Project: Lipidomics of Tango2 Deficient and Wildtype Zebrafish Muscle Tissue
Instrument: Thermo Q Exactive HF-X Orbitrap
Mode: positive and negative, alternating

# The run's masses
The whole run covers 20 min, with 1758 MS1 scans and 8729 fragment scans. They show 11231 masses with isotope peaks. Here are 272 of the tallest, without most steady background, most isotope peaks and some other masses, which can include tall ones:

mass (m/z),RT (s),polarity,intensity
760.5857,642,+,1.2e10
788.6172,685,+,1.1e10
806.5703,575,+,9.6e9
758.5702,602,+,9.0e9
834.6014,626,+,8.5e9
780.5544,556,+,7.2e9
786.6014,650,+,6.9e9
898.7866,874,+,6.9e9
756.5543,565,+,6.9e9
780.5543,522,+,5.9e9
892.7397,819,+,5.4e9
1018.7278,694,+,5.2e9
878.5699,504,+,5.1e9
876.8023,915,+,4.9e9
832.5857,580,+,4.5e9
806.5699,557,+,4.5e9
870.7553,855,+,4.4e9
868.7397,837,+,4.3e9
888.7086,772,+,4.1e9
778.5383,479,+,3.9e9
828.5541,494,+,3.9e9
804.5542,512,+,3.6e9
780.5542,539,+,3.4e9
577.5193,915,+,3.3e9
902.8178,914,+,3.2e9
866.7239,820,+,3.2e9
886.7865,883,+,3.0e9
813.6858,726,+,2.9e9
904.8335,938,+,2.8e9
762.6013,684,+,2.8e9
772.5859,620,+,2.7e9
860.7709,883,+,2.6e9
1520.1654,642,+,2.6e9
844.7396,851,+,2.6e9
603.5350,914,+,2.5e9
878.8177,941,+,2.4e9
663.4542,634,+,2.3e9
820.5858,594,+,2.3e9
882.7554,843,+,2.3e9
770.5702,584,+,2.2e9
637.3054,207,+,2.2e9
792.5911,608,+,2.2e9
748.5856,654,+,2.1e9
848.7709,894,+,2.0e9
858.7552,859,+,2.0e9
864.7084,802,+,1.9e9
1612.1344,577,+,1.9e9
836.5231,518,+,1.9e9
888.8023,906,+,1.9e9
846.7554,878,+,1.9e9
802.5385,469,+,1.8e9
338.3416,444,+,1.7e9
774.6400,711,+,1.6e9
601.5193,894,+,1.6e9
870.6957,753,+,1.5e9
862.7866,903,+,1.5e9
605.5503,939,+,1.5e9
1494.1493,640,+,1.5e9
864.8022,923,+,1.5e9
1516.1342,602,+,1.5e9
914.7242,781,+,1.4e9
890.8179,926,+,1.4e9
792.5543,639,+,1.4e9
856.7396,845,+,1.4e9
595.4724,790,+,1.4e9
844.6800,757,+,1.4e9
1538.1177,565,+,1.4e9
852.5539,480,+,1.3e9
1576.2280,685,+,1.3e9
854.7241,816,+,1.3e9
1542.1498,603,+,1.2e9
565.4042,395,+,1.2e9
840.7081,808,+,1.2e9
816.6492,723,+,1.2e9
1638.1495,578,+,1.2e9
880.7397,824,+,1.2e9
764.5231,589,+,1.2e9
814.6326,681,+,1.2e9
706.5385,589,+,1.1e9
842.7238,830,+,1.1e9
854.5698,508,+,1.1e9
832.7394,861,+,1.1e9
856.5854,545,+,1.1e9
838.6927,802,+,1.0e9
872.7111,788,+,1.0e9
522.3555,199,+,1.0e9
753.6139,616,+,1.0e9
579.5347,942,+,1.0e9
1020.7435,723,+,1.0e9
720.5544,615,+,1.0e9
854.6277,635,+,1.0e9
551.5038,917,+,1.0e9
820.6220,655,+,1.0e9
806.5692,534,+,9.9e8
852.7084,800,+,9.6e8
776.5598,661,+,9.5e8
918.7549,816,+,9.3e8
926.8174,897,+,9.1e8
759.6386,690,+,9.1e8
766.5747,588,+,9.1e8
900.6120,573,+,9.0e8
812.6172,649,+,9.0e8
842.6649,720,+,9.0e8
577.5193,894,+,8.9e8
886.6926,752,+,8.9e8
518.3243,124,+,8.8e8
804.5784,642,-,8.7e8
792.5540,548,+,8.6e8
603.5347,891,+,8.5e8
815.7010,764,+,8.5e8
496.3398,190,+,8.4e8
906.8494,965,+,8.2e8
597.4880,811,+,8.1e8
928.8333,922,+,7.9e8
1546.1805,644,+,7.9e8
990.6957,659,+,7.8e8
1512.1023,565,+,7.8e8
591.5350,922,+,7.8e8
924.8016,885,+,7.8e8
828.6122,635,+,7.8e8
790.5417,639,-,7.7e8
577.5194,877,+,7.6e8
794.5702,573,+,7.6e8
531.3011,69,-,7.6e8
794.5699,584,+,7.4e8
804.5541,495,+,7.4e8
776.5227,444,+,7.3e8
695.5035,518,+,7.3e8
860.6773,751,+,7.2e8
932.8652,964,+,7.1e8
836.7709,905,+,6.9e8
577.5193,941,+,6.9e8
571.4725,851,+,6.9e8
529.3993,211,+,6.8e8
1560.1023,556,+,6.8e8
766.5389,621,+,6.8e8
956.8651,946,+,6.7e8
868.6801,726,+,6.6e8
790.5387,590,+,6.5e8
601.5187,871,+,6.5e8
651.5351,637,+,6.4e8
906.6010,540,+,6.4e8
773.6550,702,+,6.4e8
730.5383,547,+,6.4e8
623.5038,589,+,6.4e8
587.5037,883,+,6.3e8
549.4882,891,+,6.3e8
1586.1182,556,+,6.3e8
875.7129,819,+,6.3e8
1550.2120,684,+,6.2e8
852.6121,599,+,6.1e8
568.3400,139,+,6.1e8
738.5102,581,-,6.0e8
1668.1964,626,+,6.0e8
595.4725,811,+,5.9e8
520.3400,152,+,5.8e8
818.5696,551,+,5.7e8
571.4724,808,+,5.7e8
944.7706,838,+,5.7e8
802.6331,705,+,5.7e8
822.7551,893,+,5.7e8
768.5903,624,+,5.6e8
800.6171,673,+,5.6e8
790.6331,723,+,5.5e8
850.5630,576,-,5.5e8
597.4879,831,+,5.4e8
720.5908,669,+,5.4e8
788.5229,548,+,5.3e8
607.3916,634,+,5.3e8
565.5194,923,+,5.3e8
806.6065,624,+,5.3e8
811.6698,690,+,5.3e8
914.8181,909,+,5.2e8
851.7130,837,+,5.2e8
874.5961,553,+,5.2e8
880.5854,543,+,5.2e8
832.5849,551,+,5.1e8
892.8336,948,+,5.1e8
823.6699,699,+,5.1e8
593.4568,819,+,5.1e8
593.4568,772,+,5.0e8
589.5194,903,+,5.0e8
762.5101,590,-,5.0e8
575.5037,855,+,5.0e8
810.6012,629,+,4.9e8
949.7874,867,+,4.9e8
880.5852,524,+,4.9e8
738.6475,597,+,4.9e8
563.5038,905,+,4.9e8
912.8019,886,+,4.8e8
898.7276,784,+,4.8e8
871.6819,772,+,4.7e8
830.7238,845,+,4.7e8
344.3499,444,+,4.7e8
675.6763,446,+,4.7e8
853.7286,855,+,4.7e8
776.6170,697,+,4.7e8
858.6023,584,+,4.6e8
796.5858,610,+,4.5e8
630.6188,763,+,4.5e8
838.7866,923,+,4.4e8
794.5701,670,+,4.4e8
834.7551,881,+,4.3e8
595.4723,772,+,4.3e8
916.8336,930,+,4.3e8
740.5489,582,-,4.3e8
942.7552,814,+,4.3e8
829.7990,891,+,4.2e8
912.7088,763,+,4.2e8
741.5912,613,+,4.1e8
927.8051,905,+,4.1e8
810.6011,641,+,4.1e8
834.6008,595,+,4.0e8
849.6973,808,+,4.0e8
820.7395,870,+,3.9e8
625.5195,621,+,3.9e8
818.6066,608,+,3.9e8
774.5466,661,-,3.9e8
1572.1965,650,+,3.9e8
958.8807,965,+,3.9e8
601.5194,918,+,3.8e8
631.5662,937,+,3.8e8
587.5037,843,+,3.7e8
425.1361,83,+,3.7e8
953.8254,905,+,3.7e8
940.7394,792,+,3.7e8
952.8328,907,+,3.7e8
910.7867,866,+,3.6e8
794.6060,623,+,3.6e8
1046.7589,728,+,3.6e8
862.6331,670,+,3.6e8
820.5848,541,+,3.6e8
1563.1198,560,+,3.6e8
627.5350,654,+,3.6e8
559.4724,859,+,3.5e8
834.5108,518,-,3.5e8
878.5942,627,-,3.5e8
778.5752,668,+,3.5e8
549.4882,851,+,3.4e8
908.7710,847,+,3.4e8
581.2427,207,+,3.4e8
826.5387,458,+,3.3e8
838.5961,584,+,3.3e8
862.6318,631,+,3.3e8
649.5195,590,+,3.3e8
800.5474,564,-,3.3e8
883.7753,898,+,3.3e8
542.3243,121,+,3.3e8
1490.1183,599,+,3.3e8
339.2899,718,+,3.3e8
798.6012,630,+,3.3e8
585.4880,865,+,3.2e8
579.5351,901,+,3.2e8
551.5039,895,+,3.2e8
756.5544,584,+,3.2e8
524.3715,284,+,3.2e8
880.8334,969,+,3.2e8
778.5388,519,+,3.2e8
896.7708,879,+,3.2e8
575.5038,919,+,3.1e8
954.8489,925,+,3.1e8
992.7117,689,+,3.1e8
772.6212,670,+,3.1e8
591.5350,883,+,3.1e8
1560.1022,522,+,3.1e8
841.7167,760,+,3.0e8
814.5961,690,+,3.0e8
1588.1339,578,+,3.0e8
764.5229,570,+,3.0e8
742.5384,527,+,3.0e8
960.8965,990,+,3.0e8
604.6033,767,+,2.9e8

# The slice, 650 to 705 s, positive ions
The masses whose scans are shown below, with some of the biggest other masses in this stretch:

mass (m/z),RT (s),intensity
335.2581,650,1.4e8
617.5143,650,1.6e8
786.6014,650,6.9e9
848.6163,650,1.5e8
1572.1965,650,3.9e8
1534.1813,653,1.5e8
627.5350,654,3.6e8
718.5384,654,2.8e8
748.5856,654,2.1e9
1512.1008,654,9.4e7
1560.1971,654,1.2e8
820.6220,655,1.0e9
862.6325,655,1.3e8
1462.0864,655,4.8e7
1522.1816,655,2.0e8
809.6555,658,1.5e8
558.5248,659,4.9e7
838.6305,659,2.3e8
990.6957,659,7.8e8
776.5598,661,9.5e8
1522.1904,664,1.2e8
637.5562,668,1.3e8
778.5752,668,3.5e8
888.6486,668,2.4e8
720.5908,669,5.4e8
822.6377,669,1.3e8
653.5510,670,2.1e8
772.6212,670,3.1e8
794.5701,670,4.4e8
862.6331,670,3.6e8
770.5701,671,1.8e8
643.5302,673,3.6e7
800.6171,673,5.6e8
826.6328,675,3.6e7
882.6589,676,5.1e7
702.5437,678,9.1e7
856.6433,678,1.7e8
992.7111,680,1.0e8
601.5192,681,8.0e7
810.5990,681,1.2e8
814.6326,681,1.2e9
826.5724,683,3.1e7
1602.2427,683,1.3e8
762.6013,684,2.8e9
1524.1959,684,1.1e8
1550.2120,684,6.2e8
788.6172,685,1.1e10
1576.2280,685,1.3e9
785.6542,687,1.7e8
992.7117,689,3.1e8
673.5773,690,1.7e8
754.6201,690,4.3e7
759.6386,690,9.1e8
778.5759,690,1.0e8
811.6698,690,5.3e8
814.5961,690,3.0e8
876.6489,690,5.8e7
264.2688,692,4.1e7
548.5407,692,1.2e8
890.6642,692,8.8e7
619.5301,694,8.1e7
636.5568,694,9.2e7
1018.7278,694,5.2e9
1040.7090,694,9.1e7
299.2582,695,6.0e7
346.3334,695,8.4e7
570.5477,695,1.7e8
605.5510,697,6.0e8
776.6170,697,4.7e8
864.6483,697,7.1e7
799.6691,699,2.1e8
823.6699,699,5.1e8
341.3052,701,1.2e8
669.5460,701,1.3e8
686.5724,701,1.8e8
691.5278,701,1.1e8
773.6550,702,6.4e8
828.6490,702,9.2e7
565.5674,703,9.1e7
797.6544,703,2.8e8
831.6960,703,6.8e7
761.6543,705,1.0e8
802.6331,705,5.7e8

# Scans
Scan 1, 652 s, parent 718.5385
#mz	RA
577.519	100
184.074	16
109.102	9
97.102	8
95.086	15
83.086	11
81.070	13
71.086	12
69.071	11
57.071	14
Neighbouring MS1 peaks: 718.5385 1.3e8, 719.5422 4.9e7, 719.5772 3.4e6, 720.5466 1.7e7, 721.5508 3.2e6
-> Composition C39H77NO8P+; not identified further.

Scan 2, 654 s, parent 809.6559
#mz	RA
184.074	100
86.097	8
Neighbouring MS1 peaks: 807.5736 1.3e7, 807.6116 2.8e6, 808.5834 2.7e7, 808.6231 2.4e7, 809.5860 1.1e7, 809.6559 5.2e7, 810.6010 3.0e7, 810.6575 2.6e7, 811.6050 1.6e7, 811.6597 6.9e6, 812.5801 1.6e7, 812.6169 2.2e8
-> Likely formula C47H89N2O6P ([M+H]+, ion C47H90N2O6P+). A better scan would help confirm this.
Peaks:
  86.097 C5H12N+
  184.074 C5H15NO4P+

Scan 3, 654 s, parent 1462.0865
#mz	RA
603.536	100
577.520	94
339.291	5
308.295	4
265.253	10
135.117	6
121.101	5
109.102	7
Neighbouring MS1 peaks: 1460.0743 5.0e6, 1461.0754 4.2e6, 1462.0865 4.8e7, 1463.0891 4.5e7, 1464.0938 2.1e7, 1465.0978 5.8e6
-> Small ions: 135.117 C10H15+, 109.102 C8H13+.

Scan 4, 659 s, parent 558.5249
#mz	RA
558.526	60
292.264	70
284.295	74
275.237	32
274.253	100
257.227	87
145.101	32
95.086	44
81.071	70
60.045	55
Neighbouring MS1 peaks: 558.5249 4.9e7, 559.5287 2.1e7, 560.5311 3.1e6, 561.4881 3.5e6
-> Ion formula probably C37H68NO2+.
Peaks:
  60.045 C2H6NO+
  81.071 C6H9+
  95.086 C7H11+
  145.101 C11H13+
  257.227 C19H29+
  275.237 C19H31O+
  284.295 C18H38NO+
  292.264 C19H34NO+
  558.526 C37H68NO2+ precursor

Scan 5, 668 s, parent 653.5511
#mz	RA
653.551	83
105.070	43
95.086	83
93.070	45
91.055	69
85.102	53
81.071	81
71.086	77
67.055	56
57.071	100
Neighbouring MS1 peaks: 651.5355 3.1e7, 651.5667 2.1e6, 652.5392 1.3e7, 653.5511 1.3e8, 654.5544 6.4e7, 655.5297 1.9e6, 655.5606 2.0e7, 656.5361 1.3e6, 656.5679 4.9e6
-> Likely formula C43H74O5 ([M+H-H2O]+, ion C43H73O4+). Likely class: Glycerolipids.
Peaks:
  57.071 C4H9+
  67.055 C5H7+
  71.086 C5H11+
  81.071 C6H9+
  85.102 C6H13+
  91.055 C7H7+
  93.070 C7H9+
  95.086 C7H11+
  105.070 C8H9+
  653.551 C43H73O4+ precursor

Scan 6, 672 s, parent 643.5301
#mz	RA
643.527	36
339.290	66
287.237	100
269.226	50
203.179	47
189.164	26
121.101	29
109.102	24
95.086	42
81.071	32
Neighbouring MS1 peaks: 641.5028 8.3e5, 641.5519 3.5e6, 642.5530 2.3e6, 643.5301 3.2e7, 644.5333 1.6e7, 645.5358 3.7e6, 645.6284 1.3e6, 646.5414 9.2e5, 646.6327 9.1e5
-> Composition C41H71O5+; not identified further. Likely class: Glycerolipids.
Peaks:
  81.071 C6H9+
  95.086 C7H11+
  109.102 C8H13+
  121.101 C9H13+
  189.164 C14H21+
  339.290 C21H39O3+
  643.527 C41H71O5+ precursor

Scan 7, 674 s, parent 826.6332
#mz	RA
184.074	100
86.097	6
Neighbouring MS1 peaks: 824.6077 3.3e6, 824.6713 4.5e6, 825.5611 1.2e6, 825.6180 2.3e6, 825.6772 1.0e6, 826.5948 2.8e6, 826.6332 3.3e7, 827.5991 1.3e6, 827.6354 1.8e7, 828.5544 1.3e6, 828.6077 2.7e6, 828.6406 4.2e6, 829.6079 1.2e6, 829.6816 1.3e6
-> Ion formula probably C47H89NO8P+. Likely class: Glycerophospholipids.
Peaks:
  86.097 C5H12N+
  184.074 C5H15NO4P+

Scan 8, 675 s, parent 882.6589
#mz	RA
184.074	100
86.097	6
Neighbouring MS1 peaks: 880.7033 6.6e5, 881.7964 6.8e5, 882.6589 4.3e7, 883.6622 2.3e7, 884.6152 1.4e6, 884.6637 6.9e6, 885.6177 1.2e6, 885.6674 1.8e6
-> Probably PC 42:4;O, C50H92NO9P, as [M+H]+.
Peaks:
  86.097 C5H12N+
  184.074 C5H15NO4P+

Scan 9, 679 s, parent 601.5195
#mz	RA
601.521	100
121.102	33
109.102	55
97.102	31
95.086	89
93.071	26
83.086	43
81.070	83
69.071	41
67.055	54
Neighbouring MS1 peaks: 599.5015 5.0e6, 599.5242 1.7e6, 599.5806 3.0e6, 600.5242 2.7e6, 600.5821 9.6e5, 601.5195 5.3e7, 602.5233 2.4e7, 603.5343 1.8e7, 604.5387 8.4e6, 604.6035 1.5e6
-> Likely formula C39H70O5 ([M+H-H2O]+, ion C39H69O4+). Likely class: Glycerolipids.
Peaks:
  67.055 C5H7+
  69.071 C5H9+
  81.070 C6H9+
  83.086 C6H11+
  93.071 C7H9+
  95.086 C7H11+
  97.102 C7H13+
  109.102 C8H13+
  121.102 C9H13+
  601.521 C39H69O4+ precursor

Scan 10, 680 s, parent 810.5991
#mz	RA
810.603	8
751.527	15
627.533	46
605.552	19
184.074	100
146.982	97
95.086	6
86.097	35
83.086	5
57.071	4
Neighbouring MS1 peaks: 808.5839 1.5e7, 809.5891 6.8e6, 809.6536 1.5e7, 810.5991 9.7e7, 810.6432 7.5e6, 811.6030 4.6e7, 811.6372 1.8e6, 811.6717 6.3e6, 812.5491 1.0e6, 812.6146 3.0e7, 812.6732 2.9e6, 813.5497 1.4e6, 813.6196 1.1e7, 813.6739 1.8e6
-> Composition C46H85NO8P+; not identified further. A better scan would help confirm this.

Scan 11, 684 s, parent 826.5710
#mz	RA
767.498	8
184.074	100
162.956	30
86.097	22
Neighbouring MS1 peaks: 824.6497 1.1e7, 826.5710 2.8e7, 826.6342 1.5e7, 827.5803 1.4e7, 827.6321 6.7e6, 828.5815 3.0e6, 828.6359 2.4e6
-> Tentatively the lipid PC 36:1 (C44H86NO8P, [M+K]+). This ion alone may not settle the call.
Peaks:
  86.097 C5H12N+
  162.956 C2H5KO4P+

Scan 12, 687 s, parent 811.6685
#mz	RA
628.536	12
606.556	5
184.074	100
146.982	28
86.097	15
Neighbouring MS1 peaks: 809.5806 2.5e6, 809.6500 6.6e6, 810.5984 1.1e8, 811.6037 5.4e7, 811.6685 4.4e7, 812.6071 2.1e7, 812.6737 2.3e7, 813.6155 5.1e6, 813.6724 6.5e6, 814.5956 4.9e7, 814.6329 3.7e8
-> [M+H]+ of SM 42:3;O2, C47H91N2O6P.
Peaks:
  86.097 C5H12N+
  184.074 C5H15NO4P+

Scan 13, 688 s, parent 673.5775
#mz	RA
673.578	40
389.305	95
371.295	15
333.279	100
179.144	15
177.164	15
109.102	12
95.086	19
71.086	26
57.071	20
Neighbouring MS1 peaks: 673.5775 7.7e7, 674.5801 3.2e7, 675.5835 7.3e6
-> Formula C43H76O5 ([M+H]+), rings plus double bonds: 6. No structure assigned.
Peaks:
  57.071 C4H9+
  71.086 C5H11+
  95.086 C7H11+
  109.102 C8H13+
  177.164 C13H21+
  179.144 C12H19O+
  333.279 C22H37O2+
  371.295 C25H39O2+
  389.305 C25H41O3+
  673.578 C43H77O5+ precursor

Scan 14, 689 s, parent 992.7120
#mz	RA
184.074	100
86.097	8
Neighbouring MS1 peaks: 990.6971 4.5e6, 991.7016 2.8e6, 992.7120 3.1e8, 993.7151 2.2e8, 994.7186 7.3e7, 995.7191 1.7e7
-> Likely formula C60H98NO8P ([M+H]+, ion C60H99NO8P+). Likely class: Glycerophospholipids.
Peaks:
  86.097 C5H12N+
  184.074 C5H15NO4P+

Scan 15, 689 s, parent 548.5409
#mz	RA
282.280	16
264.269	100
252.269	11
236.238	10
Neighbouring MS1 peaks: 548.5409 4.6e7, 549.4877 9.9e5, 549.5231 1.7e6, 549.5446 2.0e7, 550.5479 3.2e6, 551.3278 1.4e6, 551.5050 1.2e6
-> Level 3: Cer 18:1;O2/18:0 | C36H71NO3 | [M+H-H2O]+. Double-bond positions are not determined.
Peaks:
  236.238 C16H30N+
  252.269 C17H34N+
  264.269 C18H34N+
  282.280 C18H36NO+

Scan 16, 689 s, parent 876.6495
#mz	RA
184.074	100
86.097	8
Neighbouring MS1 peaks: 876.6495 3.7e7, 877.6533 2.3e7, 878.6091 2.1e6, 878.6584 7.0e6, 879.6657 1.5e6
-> Likely formula C51H90NO8P ([M+H]+, ion C51H91NO8P+). Likely class: Glycerophospholipids.
Peaks:
  86.097 C5H12N+
  184.074 C5H15NO4P+

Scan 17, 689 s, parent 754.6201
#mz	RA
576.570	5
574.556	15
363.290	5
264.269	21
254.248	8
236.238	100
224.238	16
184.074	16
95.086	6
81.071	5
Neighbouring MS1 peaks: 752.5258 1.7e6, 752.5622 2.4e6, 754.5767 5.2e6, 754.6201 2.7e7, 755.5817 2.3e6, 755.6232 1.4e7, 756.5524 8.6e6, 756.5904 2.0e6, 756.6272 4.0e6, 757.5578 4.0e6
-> Tentatively the lipid HexCer 38:2;O2 (C44H83NO8, [M+H]+).
Peaks:
  81.071 C6H9+
  95.086 C7H11+
  224.238 C15H30N+
  236.238 C16H30N+
  254.248 C16H32NO+
  264.269 C18H34N+
  363.290 C23H39O3+

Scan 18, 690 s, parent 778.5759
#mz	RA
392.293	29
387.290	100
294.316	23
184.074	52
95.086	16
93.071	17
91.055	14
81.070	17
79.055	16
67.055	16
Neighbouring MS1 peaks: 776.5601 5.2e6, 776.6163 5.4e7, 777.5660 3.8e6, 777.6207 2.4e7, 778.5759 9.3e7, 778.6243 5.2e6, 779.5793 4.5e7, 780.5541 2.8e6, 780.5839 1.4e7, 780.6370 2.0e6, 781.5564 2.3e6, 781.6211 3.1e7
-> Likely formula C45H80NO7P ([M+H]+, ion C45H81NO7P+). Likely class: Glycerophospholipids.
Peaks:
  67.055 C5H7+
  79.055 C6H7+
  81.070 C6H9+
  91.055 C7H7+
  93.071 C7H9+
  95.086 C7H11+
  184.074 C5H15NO4P+
  294.316 C20H40N+
  387.290 C25H39O3+
  392.293 C20H43NO4P+

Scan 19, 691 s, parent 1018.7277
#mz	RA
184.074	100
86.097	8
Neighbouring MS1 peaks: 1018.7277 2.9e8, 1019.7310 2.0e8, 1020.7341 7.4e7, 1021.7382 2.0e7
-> Tentatively the lipid PC 54:12 (C62H100NO8P, [M+H]+).
Peaks:
  86.097 C5H12N+
  184.074 C5H15NO4P+

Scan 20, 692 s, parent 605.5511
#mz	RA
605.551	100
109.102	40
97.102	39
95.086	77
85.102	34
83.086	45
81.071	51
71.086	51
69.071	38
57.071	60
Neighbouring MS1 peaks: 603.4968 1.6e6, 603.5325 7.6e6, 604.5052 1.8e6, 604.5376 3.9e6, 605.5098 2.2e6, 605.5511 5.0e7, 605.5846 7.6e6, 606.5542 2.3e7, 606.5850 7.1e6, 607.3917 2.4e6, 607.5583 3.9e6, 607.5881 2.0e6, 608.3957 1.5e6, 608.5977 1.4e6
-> Composition C39H73O4+; not identified further. Likely class: Glycerolipids.
Peaks:
  57.071 C4H9+
  69.071 C5H9+
  71.086 C5H11+
  81.071 C6H9+
  83.086 C6H11+
  85.102 C6H13+
  95.086 C7H11+
  97.102 C7H13+
  109.102 C8H13+
  605.551 C39H73O4+ precursor

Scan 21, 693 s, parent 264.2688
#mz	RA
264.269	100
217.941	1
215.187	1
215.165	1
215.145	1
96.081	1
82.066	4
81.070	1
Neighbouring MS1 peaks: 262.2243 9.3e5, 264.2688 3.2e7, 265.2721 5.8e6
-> Composition C18H34N+; not identified further. A better scan would help confirm this.
Peaks:
  81.070 C6H9+
  82.066 C5H8N+
  96.081 C6H10N+
  264.269 C18H34N+ precursor

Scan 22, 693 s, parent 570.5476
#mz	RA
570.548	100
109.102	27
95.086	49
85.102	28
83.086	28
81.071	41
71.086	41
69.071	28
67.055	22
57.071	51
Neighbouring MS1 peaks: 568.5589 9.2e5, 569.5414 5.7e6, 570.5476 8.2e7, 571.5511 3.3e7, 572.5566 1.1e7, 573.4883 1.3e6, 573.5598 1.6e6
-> Candidate ion formulas, none certain: C35H72NO4+ 0.67. Assuming C35H72NO4+: fragments: 109.102 C8H13+, 95.086 C7H11+, 85.102 C6H13+, 83.086 C6H11+, 81.071 C6H9+, 71.086 C5H11+, 69.071 C5H9+, 67.055 C5H7+, 57.071 C4H9+.

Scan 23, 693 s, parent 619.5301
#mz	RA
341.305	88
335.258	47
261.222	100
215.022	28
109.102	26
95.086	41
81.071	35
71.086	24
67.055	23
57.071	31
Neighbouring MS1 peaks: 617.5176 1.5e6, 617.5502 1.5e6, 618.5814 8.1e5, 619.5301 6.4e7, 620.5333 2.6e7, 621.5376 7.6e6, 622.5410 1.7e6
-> Likely formula C39H70O5 ([M+H]+, ion C39H71O5+). Likely class: Glycerolipids.
Peaks:
  57.071 C4H9+
  67.055 C5H7+
  71.086 C5H11+
  81.071 C6H9+
  95.086 C7H11+
  109.102 C8H13+
  261.222 C18H29O+
  341.305 C21H41O3+

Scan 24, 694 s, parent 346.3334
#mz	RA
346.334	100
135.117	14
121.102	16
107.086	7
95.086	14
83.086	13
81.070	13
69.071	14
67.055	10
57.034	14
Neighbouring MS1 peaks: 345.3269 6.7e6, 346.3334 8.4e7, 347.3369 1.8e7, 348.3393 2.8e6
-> Small ions: 135.117 C10H15+, 121.102 C9H13+, 107.086 C8H11+, 95.086 C7H11+, 83.086 C6H11+, 81.070 C6H9+, 69.071 C5H9+, 67.055 C5H7+, 57.034 C3H5O+.

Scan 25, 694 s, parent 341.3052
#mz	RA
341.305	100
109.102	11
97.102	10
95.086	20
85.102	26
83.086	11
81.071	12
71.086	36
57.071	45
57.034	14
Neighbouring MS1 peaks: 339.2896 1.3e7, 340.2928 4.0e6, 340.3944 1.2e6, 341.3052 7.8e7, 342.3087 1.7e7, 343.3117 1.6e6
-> Composition C21H41O3+; not identified further. Likely class: Glycerolipids. May be an in-source fragment.
Peaks:
  57.034 C3H5O+
  57.071 C4H9+
  71.086 C5H11+
  81.071 C6H9+
  83.086 C6H11+
  85.102 C6H13+
  95.086 C7H11+
  97.102 C7H13+
  109.102 C8H13+
  341.305 C21H41O3+ precursor

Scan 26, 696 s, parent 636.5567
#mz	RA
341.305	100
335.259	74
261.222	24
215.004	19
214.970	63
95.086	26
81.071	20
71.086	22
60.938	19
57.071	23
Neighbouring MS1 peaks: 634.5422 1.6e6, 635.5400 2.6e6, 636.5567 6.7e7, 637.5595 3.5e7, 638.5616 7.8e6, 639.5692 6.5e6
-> Comes out with scan 23, and together they fit one molecule, C39H70O5, as [M+H]+ there and [M+NH4]+ here. So this ion is probably C39H74NO5+.
Peaks:
  57.071 C4H9+
  71.086 C5H11+
  81.071 C6H9+
  95.086 C7H11+
  261.222 C18H29O+
  335.259 C21H35O3+
  341.305 C21H41O3+

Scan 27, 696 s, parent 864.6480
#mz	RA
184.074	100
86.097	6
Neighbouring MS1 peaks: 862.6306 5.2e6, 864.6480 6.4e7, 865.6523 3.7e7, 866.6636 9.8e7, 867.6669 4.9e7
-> [M+H]+ of PC 42:5, C50H90NO8P (rule-based lipid annotation).
Peaks:
  86.097 C5H12N+
  184.074 C5H15NO4P+

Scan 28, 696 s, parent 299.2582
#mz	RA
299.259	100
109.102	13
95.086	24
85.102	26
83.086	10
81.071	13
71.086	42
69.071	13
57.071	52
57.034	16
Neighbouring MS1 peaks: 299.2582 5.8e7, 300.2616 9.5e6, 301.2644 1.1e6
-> Composition C18H35O3+; not identified further. Likely class: Glycerolipids.
Peaks:
  57.034 C3H5O+
  57.071 C4H9+
  69.071 C5H9+
  71.086 C5H11+
  81.071 C6H9+
  83.086 C6H11+
  85.102 C6H13+
  95.086 C7H11+
  109.102 C8H13+
  299.259 C18H35O3+ precursor

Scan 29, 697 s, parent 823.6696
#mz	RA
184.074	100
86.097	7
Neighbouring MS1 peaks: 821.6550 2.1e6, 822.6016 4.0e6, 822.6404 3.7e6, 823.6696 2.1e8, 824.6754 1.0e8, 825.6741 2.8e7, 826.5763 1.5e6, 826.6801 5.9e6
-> Likely formula C48H91N2O6P ([M+H]+, ion C48H92N2O6P+). Likely class: Sphingolipids.
Peaks:
  86.097 C5H12N+
  184.074 C5H15NO4P+

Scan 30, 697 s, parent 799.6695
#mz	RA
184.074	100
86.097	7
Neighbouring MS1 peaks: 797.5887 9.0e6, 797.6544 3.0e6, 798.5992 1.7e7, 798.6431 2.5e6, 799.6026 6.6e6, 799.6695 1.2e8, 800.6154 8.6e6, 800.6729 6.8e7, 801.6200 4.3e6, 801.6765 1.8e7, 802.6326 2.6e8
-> SM 41:2;O2, C46H91N2O6P, [M+H]+; sphingomyelin by its class-specific fragments.
Peaks:
  86.097 C5H12N+
  184.074 C5H15NO4P+

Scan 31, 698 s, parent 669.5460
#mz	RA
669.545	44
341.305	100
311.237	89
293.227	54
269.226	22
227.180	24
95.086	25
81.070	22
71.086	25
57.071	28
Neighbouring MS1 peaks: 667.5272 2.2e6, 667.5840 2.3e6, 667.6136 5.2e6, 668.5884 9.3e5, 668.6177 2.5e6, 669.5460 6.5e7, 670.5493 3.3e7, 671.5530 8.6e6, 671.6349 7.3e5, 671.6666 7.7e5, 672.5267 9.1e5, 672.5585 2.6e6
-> C43H72O5, seen as [M+H]+: DG 18:0_22:6. Compound class: diacylglycerol.
Peaks:
  95.086 C7H11+
  227.180 C17H23+
  293.227 C22H29+
  311.237 C22H31O+
  341.305 C21H41O3+
  669.545 C43H73O5+ precursor

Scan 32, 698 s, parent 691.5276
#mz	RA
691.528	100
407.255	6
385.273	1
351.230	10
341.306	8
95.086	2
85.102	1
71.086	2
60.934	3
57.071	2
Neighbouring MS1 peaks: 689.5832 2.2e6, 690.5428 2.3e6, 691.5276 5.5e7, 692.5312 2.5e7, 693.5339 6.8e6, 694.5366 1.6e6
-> Appears at about the same time as scan 31, and the two masses fit one molecule, C43H72O5, as [M+H]+ there and [M+Na]+ here. The ion is then C43H72NaO5+.
Peaks:
  57.071 C4H9+
  71.086 C5H11+
  85.102 C6H13+
  95.086 C7H11+
  341.306 C21H41O3+
  351.230 C22H32NaO2+
  385.273 C23H38NaO3+
  691.528 C43H72NaO5+ precursor

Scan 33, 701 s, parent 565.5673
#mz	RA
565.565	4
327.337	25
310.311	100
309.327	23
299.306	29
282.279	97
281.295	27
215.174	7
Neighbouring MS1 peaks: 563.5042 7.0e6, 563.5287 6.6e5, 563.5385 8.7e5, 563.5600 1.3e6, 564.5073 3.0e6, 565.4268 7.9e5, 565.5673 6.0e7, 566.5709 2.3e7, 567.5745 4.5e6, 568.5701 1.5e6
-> [M+H]+ of C36H72N2O2; probably N-[2-(hexadecanoylamino)ethyl]octadecanamide, CCCCCCCCCCCCCCCCCC(=O)NCCNC(=O)CCCCCCCCCCCCCCC or a near isomer. Likely class: Fatty Acyls.
Peaks:
  281.295 C18H37N2+
  282.279 C18H36NO+
  299.306 C18H39N2O+
  309.327 C20H41N2+
  310.311 C20H40NO+
  565.565 C36H73N2O2+ precursor

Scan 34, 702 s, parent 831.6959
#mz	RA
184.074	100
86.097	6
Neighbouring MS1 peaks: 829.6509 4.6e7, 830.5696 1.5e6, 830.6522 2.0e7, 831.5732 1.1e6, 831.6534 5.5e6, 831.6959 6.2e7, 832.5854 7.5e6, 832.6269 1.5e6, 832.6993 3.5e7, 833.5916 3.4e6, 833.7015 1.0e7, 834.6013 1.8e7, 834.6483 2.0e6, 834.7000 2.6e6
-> Ion formula probably C47H96N2O7P+. This ion alone may not settle the call.
Peaks:
  86.097 C5H12N+
  184.074 C5H15NO4P+

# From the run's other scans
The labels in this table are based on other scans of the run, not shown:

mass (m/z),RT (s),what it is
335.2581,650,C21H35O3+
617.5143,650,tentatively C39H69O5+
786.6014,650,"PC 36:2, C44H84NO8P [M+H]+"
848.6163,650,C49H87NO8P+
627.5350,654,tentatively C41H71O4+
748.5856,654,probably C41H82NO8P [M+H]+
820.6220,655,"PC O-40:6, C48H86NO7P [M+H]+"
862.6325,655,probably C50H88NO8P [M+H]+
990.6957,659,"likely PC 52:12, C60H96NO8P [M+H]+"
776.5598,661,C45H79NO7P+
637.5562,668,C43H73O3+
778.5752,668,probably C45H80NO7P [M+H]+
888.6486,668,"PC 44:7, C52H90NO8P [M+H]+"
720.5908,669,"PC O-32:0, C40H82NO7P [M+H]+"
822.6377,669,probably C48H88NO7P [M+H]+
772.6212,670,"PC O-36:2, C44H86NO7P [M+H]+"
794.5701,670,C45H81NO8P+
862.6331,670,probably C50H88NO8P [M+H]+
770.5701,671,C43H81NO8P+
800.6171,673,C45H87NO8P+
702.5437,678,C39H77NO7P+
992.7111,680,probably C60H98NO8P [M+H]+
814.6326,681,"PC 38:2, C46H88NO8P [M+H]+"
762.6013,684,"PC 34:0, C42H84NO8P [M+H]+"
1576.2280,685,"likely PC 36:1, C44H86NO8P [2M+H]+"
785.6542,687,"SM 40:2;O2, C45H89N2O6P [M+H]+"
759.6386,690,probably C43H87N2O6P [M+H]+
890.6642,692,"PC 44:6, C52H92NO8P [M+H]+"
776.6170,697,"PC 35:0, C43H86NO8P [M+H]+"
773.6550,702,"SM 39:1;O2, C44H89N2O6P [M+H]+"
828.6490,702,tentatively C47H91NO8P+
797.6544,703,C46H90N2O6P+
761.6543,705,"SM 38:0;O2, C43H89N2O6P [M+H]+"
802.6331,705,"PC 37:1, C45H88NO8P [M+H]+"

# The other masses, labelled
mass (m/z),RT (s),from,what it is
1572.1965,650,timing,probably [2M+H]+ of the molecule that gives 786.6014 (PC 36:2)
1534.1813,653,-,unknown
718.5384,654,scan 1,probably C39H77NO8P+
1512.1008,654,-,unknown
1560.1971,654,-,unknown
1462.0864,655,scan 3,unknown
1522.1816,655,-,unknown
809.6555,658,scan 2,probably C47H89N2O6P [M+H]+
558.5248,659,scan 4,tentatively C37H68NO2+
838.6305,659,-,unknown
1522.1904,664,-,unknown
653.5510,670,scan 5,probably C43H74O5 [M+H-H2O]+
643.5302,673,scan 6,C41H71O5+
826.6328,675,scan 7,tentatively C47H89NO8P+
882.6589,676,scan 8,"likely PC 42:4;O, C50H92NO9P [M+H]+"
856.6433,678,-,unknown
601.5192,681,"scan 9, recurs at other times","probably C39H70O5 [M+H-H2O]+ (perhaps background, or a peak's tail)"
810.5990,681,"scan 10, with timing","probably C46H85NO8P+, though it may just be [M+Na]+ of the molecule that gives 826.5724 (tentatively PC 36:1)"
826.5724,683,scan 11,"tentatively PC 36:1, C44H86NO8P [M+K]+"
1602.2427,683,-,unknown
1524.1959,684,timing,probably [2M+H]+ of the molecule that gives 762.6013 (PC 34:0)
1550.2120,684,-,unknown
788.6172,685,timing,probably [M+H]+ of the molecule that gives 1576.2280 (likely PC 36:1)
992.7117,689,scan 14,probably C60H98NO8P [M+H]+
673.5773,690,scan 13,probably C43H76O5 [M+H]+
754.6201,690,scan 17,"tentatively HexCer 38:2;O2, C44H83NO8 [M+H]+"
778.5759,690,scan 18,probably C45H80NO7P [M+H]+
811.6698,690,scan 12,"SM 42:3;O2, C47H91N2O6P [M+H]+"
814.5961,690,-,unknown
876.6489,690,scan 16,probably C51H90NO8P [M+H]+
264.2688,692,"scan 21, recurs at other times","probably C18H34N+ (perhaps background, or a peak's tail)"
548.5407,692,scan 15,"Cer 18:1;O2/18:0, C36H71NO3 [M+H-H2O]+"
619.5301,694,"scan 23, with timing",probably [M+H]+ of the molecule that gives 636.5568 (C39H70O5)
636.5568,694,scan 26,probably C39H70O5 [M+NH4]+
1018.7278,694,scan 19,"tentatively PC 54:12, C62H100NO8P [M+H]+"
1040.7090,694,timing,probably [M+Na]+ of the molecule that gives 1018.7278 (tentatively PC 54:12)
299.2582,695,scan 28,C18H35O3+
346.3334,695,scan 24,unknown
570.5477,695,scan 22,unknown
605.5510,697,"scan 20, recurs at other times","C39H73O4+ (perhaps background, or a peak's tail)"
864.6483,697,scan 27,"PC 42:5, C50H90NO8P [M+H]+"
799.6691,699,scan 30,"SM 41:2;O2, C46H91N2O6P [M+H]+"
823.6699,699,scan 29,probably C48H91N2O6P [M+H]+
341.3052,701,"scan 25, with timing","C21H41O3+, probably an in-source fragment of the molecule that gives 669.5460 (putatively DG 18:0_22:6)"
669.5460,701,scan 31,"putatively DG 18:0_22:6, C43H72O5 [M+H]+"
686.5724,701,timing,probably [M+NH4]+ of the molecule that gives 669.5460 (putatively DG 18:0_22:6)
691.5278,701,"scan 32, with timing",probably [M+Na]+ of the molecule that gives 669.5460 (putatively DG 18:0_22:6)
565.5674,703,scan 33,"likely N-[2-(hexadecanoylamino)ethyl]octadecanamide or an isomer, C36H72N2O2 [M+H]+, usually a lab contaminant"
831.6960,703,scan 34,tentatively C47H96N2O7P+

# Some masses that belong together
- At 650 s, 2 masses probably come from one molecule, PC 36:2 (C44H84NO8P): 786.6014 [M+H]+ and 1572.1965 [2M+H]+.
- At 684 s, 2 masses probably come from one molecule, PC 34:0 (C42H84NO8P): 762.6013 [M+H]+ and 1524.1959 [2M+H]+.
- At 685 s, 2 masses probably come from one molecule, likely PC 36:1 (C44H86NO8P): 1576.2280 [2M+H]+ and 788.6172 [M+H]+.
- At 694 s, 2 masses probably come from one molecule, tentatively PC 54:12 (C62H100NO8P): 1018.7278 [M+H]+ and 1040.7090 [M+Na]+.
- At 694 s, 2 masses probably come from one molecule, C39H70O5: 636.5568 [M+NH4]+ and 619.5301 [M+H]+.
- At 701 s, 4 masses probably come from one molecule, putatively DG 18:0_22:6 (C43H72O5): 669.5460 [M+H]+, 691.5278 [M+Na]+, 686.5724 [M+NH4]+ and 341.3052 fragment.